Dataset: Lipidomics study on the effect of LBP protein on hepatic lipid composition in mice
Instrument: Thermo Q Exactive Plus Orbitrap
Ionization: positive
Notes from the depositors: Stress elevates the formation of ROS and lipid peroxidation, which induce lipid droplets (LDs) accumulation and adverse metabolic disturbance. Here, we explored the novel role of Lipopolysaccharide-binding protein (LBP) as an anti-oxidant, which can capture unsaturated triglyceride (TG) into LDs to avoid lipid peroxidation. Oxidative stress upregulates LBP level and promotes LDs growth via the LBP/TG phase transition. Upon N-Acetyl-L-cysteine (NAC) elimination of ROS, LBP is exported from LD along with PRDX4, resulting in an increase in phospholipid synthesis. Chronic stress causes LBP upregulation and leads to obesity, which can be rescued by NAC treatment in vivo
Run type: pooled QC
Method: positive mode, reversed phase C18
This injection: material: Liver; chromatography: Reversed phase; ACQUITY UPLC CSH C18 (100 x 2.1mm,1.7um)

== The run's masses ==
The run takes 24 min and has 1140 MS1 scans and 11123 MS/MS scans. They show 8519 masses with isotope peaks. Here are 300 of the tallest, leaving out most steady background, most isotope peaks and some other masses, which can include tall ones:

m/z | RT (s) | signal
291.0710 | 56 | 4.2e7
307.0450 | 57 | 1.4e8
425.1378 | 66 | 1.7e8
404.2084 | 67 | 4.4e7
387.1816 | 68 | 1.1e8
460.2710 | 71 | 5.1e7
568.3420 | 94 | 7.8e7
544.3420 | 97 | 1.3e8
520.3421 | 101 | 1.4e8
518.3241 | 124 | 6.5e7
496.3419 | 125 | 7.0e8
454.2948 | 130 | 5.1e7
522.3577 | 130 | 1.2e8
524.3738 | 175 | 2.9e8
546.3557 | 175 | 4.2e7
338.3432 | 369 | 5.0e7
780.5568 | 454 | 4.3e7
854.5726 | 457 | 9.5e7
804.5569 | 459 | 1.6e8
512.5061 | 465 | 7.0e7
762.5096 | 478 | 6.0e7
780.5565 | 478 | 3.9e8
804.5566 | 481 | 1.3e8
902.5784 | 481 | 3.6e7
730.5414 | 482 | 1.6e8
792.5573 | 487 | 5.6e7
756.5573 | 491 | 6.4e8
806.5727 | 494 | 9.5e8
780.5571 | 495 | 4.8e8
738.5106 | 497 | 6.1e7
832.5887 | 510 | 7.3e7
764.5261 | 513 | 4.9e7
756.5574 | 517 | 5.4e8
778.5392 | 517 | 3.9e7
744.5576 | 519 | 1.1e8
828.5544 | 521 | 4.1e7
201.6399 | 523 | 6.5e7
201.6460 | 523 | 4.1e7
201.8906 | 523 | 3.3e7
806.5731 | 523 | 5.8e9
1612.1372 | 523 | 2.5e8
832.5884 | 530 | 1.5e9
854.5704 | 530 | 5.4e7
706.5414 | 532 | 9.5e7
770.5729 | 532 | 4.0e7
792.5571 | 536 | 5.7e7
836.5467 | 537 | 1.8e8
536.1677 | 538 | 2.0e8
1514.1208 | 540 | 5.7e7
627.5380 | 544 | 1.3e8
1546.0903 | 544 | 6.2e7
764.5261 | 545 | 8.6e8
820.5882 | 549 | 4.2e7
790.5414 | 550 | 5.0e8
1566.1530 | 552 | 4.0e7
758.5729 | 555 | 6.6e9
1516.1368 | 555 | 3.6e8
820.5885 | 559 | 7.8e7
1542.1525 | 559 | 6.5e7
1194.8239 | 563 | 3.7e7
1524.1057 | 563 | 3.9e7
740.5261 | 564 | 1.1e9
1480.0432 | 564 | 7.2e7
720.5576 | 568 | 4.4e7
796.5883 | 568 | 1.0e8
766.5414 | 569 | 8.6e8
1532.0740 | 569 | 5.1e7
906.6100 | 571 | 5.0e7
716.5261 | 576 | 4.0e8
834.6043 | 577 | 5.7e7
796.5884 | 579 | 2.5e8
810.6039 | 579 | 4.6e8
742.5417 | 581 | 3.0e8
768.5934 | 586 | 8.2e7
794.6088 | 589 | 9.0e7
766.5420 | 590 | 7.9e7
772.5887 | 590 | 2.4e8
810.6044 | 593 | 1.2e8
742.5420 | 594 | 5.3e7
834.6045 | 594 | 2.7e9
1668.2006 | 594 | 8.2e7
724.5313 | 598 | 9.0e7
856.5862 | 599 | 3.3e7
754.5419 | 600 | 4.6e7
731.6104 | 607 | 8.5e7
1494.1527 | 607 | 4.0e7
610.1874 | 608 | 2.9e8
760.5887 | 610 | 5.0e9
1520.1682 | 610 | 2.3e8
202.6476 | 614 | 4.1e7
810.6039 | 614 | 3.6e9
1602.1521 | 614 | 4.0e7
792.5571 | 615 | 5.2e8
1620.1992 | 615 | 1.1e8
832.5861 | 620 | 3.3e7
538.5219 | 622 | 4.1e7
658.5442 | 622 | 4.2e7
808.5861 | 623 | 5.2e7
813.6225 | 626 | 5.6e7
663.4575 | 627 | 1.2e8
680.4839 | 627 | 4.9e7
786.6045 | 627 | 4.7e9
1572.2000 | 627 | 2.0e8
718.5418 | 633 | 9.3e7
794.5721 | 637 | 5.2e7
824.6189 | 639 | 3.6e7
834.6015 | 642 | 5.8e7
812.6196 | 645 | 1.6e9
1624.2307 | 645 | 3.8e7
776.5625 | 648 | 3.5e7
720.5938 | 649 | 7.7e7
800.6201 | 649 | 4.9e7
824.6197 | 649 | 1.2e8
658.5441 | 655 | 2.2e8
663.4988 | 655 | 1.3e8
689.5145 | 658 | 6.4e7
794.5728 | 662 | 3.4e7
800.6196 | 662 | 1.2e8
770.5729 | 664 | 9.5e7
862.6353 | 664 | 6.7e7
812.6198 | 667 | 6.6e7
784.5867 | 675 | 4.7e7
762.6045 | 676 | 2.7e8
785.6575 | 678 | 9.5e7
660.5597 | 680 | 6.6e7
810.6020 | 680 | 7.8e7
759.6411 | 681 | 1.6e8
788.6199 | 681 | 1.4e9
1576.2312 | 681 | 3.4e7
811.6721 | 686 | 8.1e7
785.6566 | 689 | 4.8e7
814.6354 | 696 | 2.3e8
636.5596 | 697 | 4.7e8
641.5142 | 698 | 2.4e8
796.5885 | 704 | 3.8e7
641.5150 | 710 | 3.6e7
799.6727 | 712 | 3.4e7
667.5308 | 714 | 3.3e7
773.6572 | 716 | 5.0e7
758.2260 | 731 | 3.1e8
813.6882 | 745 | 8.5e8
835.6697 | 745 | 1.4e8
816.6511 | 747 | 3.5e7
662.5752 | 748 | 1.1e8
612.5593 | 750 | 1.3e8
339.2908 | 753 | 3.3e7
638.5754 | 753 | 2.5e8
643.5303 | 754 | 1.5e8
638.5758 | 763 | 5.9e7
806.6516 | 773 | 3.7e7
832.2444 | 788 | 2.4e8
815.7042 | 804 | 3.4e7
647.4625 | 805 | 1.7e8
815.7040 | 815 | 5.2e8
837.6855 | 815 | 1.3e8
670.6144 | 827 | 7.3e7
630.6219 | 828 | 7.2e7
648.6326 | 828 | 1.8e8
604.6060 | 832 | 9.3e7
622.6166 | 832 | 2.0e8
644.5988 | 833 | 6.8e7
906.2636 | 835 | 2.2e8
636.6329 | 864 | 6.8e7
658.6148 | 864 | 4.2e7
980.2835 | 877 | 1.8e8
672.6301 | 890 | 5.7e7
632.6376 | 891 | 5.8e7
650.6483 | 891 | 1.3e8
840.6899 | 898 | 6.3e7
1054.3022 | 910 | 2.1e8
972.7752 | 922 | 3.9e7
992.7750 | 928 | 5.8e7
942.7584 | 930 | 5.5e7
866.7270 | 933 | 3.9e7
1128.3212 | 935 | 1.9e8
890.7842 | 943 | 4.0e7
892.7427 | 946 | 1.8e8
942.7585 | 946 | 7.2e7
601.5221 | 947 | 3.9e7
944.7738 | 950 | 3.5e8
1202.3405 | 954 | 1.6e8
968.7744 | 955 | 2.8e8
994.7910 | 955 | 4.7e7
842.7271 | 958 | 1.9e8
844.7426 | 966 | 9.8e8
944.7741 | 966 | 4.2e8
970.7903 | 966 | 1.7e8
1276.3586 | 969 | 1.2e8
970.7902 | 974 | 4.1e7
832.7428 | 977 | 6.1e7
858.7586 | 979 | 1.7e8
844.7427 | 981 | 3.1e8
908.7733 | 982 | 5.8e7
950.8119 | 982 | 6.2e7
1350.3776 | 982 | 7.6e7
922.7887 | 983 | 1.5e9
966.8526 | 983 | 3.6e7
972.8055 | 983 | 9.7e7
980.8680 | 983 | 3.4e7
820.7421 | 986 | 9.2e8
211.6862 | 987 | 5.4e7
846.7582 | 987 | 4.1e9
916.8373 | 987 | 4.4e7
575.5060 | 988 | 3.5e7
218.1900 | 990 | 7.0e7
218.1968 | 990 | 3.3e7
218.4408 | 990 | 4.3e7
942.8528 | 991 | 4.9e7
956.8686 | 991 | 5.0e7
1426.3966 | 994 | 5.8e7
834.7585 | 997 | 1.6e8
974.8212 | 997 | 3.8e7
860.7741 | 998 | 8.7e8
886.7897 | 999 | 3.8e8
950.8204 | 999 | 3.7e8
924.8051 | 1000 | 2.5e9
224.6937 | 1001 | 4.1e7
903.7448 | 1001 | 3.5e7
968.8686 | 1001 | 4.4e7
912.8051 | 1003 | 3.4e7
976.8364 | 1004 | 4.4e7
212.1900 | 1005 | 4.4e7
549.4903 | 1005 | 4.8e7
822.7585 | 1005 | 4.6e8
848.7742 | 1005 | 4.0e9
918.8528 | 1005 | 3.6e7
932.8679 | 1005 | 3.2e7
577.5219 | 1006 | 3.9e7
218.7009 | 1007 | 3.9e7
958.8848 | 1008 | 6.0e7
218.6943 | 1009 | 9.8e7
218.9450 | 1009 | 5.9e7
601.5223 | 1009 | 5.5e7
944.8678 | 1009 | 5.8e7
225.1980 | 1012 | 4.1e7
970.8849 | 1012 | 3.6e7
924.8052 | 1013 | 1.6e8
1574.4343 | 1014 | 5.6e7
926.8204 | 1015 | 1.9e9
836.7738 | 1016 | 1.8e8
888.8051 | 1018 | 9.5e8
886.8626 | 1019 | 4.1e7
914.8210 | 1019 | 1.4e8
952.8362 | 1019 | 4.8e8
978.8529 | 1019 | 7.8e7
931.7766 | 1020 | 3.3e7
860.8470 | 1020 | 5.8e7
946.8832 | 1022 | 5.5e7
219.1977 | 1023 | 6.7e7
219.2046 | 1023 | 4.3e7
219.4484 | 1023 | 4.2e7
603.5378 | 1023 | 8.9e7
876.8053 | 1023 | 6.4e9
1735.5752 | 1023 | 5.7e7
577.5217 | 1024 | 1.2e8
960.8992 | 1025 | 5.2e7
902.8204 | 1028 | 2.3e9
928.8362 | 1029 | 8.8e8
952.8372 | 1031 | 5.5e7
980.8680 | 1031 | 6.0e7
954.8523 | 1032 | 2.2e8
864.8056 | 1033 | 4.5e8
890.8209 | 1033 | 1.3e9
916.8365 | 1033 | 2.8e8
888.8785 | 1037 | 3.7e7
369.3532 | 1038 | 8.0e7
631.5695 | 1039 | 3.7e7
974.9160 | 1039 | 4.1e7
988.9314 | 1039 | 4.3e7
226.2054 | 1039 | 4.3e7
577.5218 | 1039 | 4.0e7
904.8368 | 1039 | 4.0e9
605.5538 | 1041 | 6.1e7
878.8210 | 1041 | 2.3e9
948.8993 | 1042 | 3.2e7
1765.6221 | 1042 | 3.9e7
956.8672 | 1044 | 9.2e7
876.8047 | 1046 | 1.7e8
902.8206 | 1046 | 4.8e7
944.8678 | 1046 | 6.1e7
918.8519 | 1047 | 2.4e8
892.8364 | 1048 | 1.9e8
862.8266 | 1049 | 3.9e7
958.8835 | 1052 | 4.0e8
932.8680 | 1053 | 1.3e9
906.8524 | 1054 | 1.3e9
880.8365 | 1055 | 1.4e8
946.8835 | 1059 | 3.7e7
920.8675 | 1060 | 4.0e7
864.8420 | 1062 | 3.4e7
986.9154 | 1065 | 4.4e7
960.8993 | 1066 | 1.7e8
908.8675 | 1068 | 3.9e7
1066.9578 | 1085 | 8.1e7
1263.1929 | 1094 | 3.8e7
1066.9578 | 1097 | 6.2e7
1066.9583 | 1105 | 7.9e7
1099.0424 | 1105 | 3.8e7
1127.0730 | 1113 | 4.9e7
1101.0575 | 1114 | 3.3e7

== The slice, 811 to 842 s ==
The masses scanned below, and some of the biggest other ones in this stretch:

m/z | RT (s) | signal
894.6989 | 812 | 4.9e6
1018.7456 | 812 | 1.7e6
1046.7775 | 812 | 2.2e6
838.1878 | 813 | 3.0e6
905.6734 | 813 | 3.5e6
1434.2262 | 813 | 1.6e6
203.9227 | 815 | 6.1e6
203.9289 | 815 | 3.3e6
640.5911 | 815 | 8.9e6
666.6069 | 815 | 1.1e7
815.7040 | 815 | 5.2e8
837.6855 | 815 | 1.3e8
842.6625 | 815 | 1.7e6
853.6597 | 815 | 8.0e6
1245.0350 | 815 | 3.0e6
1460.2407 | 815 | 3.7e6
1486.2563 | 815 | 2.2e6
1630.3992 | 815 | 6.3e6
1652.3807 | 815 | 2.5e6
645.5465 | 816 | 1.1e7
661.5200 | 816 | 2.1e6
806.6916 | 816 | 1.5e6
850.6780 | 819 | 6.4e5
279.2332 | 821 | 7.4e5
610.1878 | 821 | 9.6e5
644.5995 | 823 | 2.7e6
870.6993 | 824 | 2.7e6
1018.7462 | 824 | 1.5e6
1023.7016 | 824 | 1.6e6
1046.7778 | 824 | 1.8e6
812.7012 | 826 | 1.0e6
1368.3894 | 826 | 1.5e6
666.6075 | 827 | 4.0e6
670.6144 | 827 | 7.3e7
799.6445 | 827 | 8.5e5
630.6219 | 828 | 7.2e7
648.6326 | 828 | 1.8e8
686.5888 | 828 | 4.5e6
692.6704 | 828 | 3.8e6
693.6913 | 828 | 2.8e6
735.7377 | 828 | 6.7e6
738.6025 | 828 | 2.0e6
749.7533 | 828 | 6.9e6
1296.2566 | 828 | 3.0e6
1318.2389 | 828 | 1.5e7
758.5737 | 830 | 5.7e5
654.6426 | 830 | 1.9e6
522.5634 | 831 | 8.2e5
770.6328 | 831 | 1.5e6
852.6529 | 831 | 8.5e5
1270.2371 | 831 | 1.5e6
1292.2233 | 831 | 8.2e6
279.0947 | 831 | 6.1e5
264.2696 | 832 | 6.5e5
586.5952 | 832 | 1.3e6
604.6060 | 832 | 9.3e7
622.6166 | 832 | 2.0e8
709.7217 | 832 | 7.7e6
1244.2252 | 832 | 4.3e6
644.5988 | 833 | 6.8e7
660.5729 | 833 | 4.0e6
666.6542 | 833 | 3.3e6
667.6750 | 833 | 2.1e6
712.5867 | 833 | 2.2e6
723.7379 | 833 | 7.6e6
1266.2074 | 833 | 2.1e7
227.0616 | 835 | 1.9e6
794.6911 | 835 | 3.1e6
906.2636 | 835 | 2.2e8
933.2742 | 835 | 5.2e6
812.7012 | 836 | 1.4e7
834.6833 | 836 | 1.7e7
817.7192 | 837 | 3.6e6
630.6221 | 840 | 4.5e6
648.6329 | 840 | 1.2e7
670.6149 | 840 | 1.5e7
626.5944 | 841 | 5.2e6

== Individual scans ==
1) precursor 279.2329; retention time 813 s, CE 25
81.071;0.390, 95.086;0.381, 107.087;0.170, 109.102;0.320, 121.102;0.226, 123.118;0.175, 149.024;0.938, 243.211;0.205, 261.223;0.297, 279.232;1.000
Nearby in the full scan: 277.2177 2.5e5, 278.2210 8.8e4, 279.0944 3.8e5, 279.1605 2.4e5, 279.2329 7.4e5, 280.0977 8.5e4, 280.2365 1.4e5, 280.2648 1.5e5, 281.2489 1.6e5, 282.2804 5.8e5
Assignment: The ion is C18H31O2+. Class: Fatty Acyls.
Peaks:
- 279.232 = precursor
- 261.223 = C18H29O+ (loss of H2O)
- 123.118 = C9H15+ (loss of C9H16O2)
- 121.102 = C9H13+ (loss of C9H18O2)
- 109.102 = C8H13+ (loss of C10H18O2)
- 107.087 = C8H11+ (loss of C10H20O2)
- 95.086 = C7H11+ (loss of C11H20O2)
- 81.071 = C6H9+ (loss of C12H22O2)

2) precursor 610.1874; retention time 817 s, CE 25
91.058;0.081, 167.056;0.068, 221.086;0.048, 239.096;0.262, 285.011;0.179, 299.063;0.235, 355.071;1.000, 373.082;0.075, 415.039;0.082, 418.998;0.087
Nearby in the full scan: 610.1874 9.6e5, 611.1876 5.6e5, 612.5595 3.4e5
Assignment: Reads as siloxane background ion.

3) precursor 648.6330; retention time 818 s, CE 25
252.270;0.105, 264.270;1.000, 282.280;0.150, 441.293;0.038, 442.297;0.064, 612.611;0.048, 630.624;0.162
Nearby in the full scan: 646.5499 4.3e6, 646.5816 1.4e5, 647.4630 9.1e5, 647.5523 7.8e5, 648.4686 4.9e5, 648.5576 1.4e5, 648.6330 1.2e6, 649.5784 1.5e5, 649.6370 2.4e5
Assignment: ceramide; Cer 18:1;O2/24:1; C42H81NO3; [M+H]+.
Peaks:
- 630.624 = C42H80NO2+ (loss of H2O)
- 612.611 = C42H78NO+ (loss of 2 H2O)
- 282.280 = C18H36NO+

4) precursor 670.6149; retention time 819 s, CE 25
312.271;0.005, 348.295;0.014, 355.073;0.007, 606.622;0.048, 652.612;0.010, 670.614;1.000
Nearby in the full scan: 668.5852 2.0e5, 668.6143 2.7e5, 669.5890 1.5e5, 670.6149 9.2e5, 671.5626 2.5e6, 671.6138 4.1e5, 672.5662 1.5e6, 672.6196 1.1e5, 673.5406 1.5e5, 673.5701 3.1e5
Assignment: Comes out with scan 3, and the two masses fit one molecule, C42H81NO3, as [M+H]+ there and [M+Na]+ here. [M+Na]+ of Cer 42:2;O2, C42H81NO3. Another ion of the same compound would help confirm this.
Peaks:
- 670.614 = precursor
- 606.622 = C40H80NO2+ (loss of C2HNaO)
- 312.271 = C22H34N+

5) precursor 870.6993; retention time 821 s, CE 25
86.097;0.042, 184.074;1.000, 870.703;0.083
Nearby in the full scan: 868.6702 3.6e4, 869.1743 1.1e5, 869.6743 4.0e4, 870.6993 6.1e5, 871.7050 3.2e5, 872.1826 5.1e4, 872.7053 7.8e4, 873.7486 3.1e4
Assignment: C50H97NO8P+; most likely C50H96NO8P as [M+H]+. No structure assigned.
Peaks:
- 870.703 = precursor
- 184.074 = C5H15NO4P+
- 86.097 = C5H12N+

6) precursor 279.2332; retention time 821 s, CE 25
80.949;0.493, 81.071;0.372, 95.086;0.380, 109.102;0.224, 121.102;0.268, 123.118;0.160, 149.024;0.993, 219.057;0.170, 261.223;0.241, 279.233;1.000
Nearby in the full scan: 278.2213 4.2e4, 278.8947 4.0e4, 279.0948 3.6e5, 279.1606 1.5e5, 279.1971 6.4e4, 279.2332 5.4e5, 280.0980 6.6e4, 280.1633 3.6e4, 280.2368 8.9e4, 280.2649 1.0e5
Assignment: The ion is C18H31O2+. Class: Fatty Acyls. The spectrum may be mixed.
Peaks:
- 279.233 = precursor
- 261.223 = C18H29O+ (loss of H2O)
- 123.118 = C9H15+ (loss of C9H16O2)
- 121.102 = C9H13+ (loss of C9H18O2)
- 109.102 = C8H13+ (loss of C10H18O2)
- 95.086 = C7H11+ (loss of C11H20O2)
- 81.071 = C6H9+ (loss of C12H22O2)

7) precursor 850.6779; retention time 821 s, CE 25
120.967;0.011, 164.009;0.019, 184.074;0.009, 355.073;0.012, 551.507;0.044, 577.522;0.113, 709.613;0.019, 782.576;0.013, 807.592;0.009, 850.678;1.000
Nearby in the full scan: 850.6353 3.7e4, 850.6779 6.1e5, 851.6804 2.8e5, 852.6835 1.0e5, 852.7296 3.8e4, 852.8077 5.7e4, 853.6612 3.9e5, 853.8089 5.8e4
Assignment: Likely the lipid HexCer 42:1;O3 (C48H93NO9, [M+Na]+). Another ion of the same compound would help confirm this.

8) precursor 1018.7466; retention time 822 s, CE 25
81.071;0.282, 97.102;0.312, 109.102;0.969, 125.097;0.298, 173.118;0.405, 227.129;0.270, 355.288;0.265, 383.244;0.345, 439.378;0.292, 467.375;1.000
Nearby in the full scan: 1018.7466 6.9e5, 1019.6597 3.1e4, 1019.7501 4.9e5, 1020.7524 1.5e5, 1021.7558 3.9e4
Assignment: Small ions: 125.097 C8H13O+, 109.102 C8H13+, 97.102 C7H13+, 81.071 C6H9+.

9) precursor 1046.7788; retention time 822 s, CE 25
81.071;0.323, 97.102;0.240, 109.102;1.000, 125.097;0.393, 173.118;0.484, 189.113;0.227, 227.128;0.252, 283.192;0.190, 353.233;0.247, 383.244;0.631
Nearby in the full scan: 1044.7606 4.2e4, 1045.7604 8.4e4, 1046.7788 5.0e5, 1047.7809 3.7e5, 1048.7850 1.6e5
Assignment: Small ions: 125.097 C8H13O+, 109.102 C8H13+, 97.102 C7H13+, 81.071 C6H9+.

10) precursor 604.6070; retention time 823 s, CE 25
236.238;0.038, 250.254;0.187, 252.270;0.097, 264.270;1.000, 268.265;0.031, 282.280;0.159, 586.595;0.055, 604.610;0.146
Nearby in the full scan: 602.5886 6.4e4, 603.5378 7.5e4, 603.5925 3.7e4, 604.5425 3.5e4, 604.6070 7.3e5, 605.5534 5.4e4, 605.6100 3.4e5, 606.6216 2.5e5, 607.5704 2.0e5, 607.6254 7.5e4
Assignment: The ion is C40H78NO2+.

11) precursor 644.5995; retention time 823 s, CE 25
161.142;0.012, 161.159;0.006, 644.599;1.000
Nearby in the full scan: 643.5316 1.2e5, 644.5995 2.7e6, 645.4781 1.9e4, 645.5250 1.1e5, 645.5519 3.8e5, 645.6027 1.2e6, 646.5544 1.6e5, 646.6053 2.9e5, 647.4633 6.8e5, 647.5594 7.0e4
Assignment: Tentatively the lipid Cer 40:1;O2 (C40H79NO3, [M+Na]+). This scan alone may not settle the call.

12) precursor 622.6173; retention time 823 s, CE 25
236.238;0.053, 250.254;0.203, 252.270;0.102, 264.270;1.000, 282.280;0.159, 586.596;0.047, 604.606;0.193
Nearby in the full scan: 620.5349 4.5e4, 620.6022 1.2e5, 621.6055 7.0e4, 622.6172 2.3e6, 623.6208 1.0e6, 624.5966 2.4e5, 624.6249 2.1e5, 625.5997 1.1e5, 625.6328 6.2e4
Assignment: [M+H]+ of Cer 18:1;O2/22:0, C40H79NO3 (rule-based lipid annotation).
Peaks:
- 604.606 = C40H78NO2+ (loss of H2O)
- 586.596 = C40H76NO+ (loss of 2 H2O)
- 282.280 = C18H36NO+
- 250.254 = C17H32N+

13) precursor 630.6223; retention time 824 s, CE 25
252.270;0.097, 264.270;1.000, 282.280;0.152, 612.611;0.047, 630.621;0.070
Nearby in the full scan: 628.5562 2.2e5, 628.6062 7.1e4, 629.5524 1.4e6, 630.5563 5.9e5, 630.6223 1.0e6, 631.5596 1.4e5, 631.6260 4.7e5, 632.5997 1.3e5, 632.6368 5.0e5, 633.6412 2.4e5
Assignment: Appears at about the same time as scan 3, and together they fit one molecule, C42H81NO3, as [M+H]+ there and [M+H-H2O]+ here. That would make the ion C42H80NO2+.

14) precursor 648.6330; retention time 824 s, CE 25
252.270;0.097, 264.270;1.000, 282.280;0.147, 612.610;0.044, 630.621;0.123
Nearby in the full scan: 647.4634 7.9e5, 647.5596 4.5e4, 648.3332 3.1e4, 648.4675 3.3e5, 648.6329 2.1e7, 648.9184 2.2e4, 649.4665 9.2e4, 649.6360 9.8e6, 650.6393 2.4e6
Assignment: Fragments are those of a ceramide. Mass fits Cer 18:1;O2/24:1, C42H81NO3, as [M+H]+.
Peaks:
- 630.621 = C42H80NO2+ (loss of H2O)

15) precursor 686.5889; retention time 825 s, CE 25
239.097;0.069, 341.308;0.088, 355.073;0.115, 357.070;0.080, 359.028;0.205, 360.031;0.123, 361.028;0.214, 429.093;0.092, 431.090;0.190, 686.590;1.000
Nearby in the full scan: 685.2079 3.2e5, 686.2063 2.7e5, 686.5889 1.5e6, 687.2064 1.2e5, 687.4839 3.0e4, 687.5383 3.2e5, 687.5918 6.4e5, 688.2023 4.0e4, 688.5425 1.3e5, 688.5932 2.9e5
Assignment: Comes out with scan 3, and the two masses fit one molecule, C42H81NO3, as [M+H]+ there and [M+K]+ here. The ion is then C42H81KNO3+.

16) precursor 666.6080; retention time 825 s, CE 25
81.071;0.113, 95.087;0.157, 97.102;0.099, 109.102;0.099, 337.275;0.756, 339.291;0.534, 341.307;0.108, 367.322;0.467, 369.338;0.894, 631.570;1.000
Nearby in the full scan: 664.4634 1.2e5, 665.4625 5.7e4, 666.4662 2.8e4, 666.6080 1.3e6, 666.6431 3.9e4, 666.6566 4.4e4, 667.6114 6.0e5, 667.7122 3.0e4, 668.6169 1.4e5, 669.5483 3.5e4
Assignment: [M+NH4]+ of DG 38:2, C41H76O5 (rule-based lipid annotation).
Peaks:
- 631.570 = C41H75O4+ (loss of H2O + NH3)
- 367.322 = C23H43O3+
- 341.307 = C21H41O3+
- 109.102 = C8H13+
- 97.102 = C7H13+
- 95.087 = C7H11+
- 81.071 = C6H9+

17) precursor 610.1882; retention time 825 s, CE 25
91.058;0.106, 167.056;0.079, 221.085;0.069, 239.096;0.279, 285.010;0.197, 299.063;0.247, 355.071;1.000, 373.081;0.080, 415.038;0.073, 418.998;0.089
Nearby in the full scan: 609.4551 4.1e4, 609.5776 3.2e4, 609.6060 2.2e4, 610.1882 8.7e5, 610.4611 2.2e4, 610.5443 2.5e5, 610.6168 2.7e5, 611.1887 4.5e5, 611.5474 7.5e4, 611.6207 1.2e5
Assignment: Reads as siloxane background ion.

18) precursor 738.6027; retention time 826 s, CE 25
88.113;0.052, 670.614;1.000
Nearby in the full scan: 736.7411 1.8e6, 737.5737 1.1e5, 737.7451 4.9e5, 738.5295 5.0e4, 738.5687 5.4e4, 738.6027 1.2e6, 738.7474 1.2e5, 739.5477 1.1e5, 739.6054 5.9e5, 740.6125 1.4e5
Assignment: Ranked ion formulas (unconfirmed): C42H80N3O7+ 0.09. Small ions: 88.113 C5H14N+.

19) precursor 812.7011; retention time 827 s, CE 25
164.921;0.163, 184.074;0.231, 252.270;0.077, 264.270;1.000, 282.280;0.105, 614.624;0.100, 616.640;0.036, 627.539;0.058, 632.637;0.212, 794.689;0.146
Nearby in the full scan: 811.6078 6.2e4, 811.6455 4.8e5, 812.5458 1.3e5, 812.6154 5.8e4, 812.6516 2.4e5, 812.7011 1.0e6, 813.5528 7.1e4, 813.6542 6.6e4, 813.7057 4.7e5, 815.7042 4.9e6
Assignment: [M+H]+ of HexCer 18:1;O2/24:0, C48H93NO8 (rule-based lipid annotation). Double-bond positions are not determined.
Peaks:
- 632.637 = C42H82NO2+ (loss of C6H12O6)
- 252.270 = C17H34N+

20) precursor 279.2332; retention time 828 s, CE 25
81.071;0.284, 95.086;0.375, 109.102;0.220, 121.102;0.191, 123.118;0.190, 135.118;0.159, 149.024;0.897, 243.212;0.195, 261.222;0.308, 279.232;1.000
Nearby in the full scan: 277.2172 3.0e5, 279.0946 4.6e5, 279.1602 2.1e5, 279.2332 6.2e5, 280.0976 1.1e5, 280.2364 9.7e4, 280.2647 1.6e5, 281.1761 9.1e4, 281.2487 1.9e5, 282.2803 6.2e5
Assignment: The ion is C18H31O2+. The spectrum may be mixed.
Peaks:
- 279.232 = precursor
- 243.212 = C18H27+ (loss of 2 H2O)
- 135.118 = C10H15+ (loss of C8H16O2)
- 123.118 = C9H15+ (loss of C9H16O2)
- 121.102 = C9H13+ (loss of C9H18O2)
- 109.102 = C8H13+ (loss of C10H18O2)
- 95.086 = C7H11+ (loss of C11H20O2)
- 81.071 = C6H9+ (loss of C12H22O2)

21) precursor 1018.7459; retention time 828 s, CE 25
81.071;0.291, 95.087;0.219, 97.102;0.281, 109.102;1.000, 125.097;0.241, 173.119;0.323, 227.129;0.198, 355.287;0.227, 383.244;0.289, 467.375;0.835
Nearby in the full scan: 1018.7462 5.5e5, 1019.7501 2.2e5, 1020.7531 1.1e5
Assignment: Small ions: 173.119 C9H17O3+, 125.097 C8H13O+, 109.102 C8H13+, 97.102 C7H13+, 95.087 C7H11+, 81.071 C6H9+.

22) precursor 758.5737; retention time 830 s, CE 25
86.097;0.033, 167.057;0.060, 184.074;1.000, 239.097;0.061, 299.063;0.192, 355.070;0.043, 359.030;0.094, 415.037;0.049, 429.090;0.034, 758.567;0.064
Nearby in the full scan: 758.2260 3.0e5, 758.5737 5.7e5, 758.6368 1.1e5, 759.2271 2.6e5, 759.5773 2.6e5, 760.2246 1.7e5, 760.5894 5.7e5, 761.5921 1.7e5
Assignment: PC 34:2, C42H80NO8P, [M+H]+; phosphatidylcholine by its class-specific fragments.
Peaks:
- 184.074 = C5H15NO4P+

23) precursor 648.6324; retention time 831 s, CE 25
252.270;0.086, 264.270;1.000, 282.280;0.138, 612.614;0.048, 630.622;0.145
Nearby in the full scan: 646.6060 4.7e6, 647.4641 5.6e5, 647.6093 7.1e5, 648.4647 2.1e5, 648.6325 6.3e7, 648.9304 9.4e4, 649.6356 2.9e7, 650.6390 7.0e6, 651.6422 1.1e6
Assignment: The fragments point to ceramide: Cer 18:1;O2/24:1, C42H81NO3, [M+H]+.
Peaks:
- 630.622 = C42H80NO2+ (loss of H2O)
- 612.614 = C42H78NO+ (loss of 2 H2O)
- 282.280 = C18H36NO+
- 252.270 = C17H34N+

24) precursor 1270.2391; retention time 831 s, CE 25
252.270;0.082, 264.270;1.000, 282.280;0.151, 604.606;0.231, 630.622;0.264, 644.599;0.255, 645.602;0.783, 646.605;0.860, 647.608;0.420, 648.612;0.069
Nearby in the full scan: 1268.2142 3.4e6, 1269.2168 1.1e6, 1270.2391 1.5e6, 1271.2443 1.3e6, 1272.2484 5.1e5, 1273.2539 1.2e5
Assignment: Tentative composition C80H162N2NaO6+. Another ion of the same compound would help confirm this. Much of the strong signal is not assigned to this ion.

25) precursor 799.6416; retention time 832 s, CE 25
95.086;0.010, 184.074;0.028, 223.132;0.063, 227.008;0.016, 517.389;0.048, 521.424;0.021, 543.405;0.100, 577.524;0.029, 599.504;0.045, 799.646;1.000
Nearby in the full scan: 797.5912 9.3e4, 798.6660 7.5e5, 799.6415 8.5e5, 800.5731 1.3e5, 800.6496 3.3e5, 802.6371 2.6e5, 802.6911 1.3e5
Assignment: Small ions: 95.086 C7H11+.

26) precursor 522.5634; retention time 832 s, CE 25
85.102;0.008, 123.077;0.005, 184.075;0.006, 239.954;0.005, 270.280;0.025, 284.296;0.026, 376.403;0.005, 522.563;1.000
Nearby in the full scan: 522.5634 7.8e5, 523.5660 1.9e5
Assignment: Tentative composition C35H72NO+. This scan alone may not settle the call.

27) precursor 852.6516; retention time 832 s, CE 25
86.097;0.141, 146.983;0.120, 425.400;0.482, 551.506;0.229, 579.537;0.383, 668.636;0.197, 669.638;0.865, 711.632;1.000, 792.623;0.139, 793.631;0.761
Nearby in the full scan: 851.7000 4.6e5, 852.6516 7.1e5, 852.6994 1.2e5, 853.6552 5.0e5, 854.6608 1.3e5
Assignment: C49H91NO8P+; most likely C49H90NO8P as [M+H]+. No structure assigned.
Peaks:
- 711.632 = C47H83O4+ (loss of C2H8NO4P)
- 669.638 = C42H86O3P+ (loss of C7H5NO5)
- 551.506 = C35H67O4+
- 86.097 = C5H12N+

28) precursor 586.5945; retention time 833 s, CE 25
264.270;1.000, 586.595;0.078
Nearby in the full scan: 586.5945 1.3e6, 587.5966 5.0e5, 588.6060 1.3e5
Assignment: Comes out with scan 12, and together they fit one molecule, C40H79NO3, as [M+H]+ there and [M+H-2H2O]+ here. So this ion is probably C40H76NO+.

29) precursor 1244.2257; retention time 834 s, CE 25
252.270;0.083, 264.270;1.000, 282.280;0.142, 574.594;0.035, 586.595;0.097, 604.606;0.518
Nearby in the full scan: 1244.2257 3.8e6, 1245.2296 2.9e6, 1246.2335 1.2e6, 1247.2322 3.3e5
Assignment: Elutes with scan 12, and together they fit one molecule, C40H79NO3, as [M+H]+ there and [2M+H]+ here. So this ion is probably C80H159N2O6+.

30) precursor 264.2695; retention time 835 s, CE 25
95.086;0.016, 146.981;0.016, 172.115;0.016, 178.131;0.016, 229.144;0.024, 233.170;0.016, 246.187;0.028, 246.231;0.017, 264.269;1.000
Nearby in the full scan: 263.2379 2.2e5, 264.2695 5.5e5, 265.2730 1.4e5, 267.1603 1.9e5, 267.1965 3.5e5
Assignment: The ion is C18H34N+. This scan alone may not settle the call.

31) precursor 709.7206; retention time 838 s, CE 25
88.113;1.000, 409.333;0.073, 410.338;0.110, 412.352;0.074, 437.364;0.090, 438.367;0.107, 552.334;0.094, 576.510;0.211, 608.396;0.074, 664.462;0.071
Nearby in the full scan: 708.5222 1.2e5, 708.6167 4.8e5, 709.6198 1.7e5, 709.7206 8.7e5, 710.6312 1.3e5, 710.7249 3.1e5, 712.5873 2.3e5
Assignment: Ranked ion formulas (unconfirmed): C45H93N2O3+ 0.09. Small ions: 88.113 C5H14N+.

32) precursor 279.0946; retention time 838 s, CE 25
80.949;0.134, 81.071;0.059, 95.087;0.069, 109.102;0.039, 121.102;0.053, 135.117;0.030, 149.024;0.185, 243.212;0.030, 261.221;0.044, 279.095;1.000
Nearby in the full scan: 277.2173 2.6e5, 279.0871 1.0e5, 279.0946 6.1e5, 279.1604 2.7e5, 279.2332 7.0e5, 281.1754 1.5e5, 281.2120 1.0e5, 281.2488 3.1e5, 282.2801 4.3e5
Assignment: Tentative composition C18H16OP+. This scan alone may not settle the call. The spectrum may be mixed.

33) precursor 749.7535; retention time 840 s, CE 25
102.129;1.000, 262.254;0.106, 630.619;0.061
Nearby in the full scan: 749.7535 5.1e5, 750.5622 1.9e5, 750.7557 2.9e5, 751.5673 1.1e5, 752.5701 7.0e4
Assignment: Ranked ion formulas (unconfirmed): C48H97N2O3+ 0.17. Small ions: 102.129 C6H16N+.

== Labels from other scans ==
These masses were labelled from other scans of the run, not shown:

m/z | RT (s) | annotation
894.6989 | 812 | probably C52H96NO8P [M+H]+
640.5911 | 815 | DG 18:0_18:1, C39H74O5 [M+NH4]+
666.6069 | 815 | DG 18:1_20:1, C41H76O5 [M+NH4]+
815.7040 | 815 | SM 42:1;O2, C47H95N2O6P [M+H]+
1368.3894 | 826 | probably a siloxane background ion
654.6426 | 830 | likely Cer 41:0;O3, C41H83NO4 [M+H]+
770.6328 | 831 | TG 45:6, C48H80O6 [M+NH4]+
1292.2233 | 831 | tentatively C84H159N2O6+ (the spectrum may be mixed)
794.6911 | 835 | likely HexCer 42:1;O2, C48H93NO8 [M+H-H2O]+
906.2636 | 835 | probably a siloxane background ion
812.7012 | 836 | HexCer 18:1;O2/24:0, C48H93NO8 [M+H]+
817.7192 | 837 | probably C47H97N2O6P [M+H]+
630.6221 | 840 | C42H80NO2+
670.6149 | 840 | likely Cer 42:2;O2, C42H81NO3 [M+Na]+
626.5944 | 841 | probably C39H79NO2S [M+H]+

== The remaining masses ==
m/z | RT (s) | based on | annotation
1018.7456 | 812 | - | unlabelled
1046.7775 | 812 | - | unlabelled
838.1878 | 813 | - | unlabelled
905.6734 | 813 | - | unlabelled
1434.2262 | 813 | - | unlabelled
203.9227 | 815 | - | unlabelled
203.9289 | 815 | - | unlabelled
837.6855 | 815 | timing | probably [M+Na]+ of the molecule that gives 815.7040 (SM 42:1;O2)
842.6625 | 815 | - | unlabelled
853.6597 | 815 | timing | probably [M+K]+ of the molecule that gives 815.7040 (SM 42:1;O2)
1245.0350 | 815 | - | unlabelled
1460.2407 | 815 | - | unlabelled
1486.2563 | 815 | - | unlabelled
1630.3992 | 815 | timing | probably [2M+H]+ of the molecule that gives 815.7040 (SM 42:1;O2)
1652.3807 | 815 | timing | probably [2M+Na]+ of the molecule that gives 815.7040 (SM 42:1;O2)
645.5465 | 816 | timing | probably [M+Na]+ of the molecule that gives 640.5911 (DG 18:0_18:1)
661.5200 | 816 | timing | probably [M+K]+ of the molecule that gives 640.5911 (DG 18:0_18:1)
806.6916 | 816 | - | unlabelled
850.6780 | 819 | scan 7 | likely HexCer 42:1;O3, C48H93NO9 [M+Na]+
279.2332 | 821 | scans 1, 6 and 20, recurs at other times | C18H31O2+ (perhaps background, or a peak's tail)
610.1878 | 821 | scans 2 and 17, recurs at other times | probably a siloxane background ion (perhaps background, or a peak's tail)
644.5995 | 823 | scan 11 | tentatively Cer 40:1;O2, C40H79NO3 [M+Na]+
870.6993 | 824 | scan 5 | probably C50H96NO8P [M+H]+
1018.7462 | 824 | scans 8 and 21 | unlabelled
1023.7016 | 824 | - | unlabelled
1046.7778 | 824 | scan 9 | unlabelled
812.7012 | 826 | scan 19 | HexCer 18:1;O2/24:0, C48H93NO8 [M+H]+
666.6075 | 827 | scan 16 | DG 38:2, C41H76O5 [M+NH4]+
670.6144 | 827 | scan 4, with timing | probably [M+Na]+ of the molecule that gives 648.6326 (Cer 18:1;O2/24:1)
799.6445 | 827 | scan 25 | unlabelled
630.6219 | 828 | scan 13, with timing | probably [M+H-H2O]+ of the molecule that gives 648.6326 (Cer 18:1;O2/24:1)
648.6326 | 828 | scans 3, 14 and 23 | Cer 18:1;O2/24:1, C42H81NO3 [M+H]+
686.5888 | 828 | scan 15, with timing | probably [M+K]+ of the molecule that gives 648.6326 (Cer 18:1;O2/24:1)
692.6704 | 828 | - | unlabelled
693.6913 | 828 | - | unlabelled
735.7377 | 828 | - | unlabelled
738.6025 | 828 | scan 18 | unlabelled
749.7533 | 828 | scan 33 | unlabelled
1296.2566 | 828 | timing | probably [2M+H]+ of the molecule that gives 648.6326 (Cer 18:1;O2/24:1)
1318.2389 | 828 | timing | probably [2M+Na]+ of the molecule that gives 648.6326 (Cer 18:1;O2/24:1)
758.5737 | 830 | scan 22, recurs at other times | PC 34:2, C42H80NO8P [M+H]+ (perhaps background, or a peak's tail)
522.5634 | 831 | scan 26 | tentatively C35H72NO+
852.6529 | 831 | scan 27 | probably C49H90NO8P [M+H]+
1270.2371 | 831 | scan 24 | tentatively C80H162N2NaO6+ (the spectrum may be mixed)
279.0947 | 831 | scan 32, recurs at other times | tentatively C18H16OP+ (the spectrum may be mixed) (perhaps background, or a peak's tail)
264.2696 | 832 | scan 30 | probably C18H34N+
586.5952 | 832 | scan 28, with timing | probably [M+H-2H2O]+ of the molecule that gives 622.6166 (Cer 18:1;O2/22:0)
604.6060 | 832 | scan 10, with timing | probably [M+H-H2O]+ of the molecule that gives 622.6166 (Cer 18:1;O2/22:0)
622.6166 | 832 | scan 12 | Cer 18:1;O2/22:0, C40H79NO3 [M+H]+
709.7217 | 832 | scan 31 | unlabelled
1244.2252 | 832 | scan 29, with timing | probably [2M+H]+ of the molecule that gives 622.6166 (Cer 18:1;O2/22:0)
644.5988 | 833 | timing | probably [M+Na]+ of the molecule that gives 622.6166 (Cer 18:1;O2/22:0)
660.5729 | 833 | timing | probably [M+K]+ of the molecule that gives 622.6166 (Cer 18:1;O2/22:0)
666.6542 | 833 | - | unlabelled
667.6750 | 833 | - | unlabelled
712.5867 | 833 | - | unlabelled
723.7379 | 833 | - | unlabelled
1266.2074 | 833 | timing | probably [2M+Na]+ of the molecule that gives 622.6166 (Cer 18:1;O2/22:0)
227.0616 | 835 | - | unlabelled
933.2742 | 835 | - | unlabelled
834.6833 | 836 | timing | probably [M+Na]+ of the molecule that gives 812.7012 (HexCer 18:1;O2/24:0)
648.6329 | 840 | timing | probably [M+H]+ of the molecule that gives 670.6149 (likely Cer 42:2;O2)

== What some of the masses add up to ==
- At 815 s, 5 masses probably come from one molecule, SM 42:1;O2 (C47H95N2O6P): 815.7040 [M+H]+, 837.6855 [M+Na]+, 853.6597 [M+K]+, 1630.3992 [2M+H]+ and 1652.3807 [2M+Na]+.
- At 815 s, 3 masses probably come from one molecule, DG 18:0_18:1 (C39H74O5): 640.5911 [M+NH4]+, 645.5465 [M+Na]+ and 661.5200 [M+K]+.
- At 828 s, 6 masses probably come from one molecule, Cer 18:1;O2/24:1 (C42H81NO3): 648.6326 [M+H]+, 670.6144 [M+Na]+, 686.5888 [M+K]+, 630.6219 [M+H-H2O]+, 1296.2566 [2M+H]+ and 1318.2389 [2M+Na]+.
- At 832 s, 7 masses probably come from one molecule, Cer 18:1;O2/22:0 (C40H79NO3): 622.6166 [M+H]+, 644.5988 [M+Na]+, 660.5729 [M+K]+, 604.6060 [M+H-H2O]+, 586.5952 [M+H-2H2O]+, 1244.2252 [2M+H]+ and 1266.2074 [2M+Na]+.
- At 836 s, 2 masses probably come from one molecule, HexCer 18:1;O2/24:0 (C48H93NO8): 812.7012 [M+H]+ and 834.6833 [M+Na]+.
- At 840 s, 2 masses probably come from one molecule, likely Cer 42:2;O2 (C42H81NO3): 670.6149 [M+Na]+ and 648.6329 [M+H]+.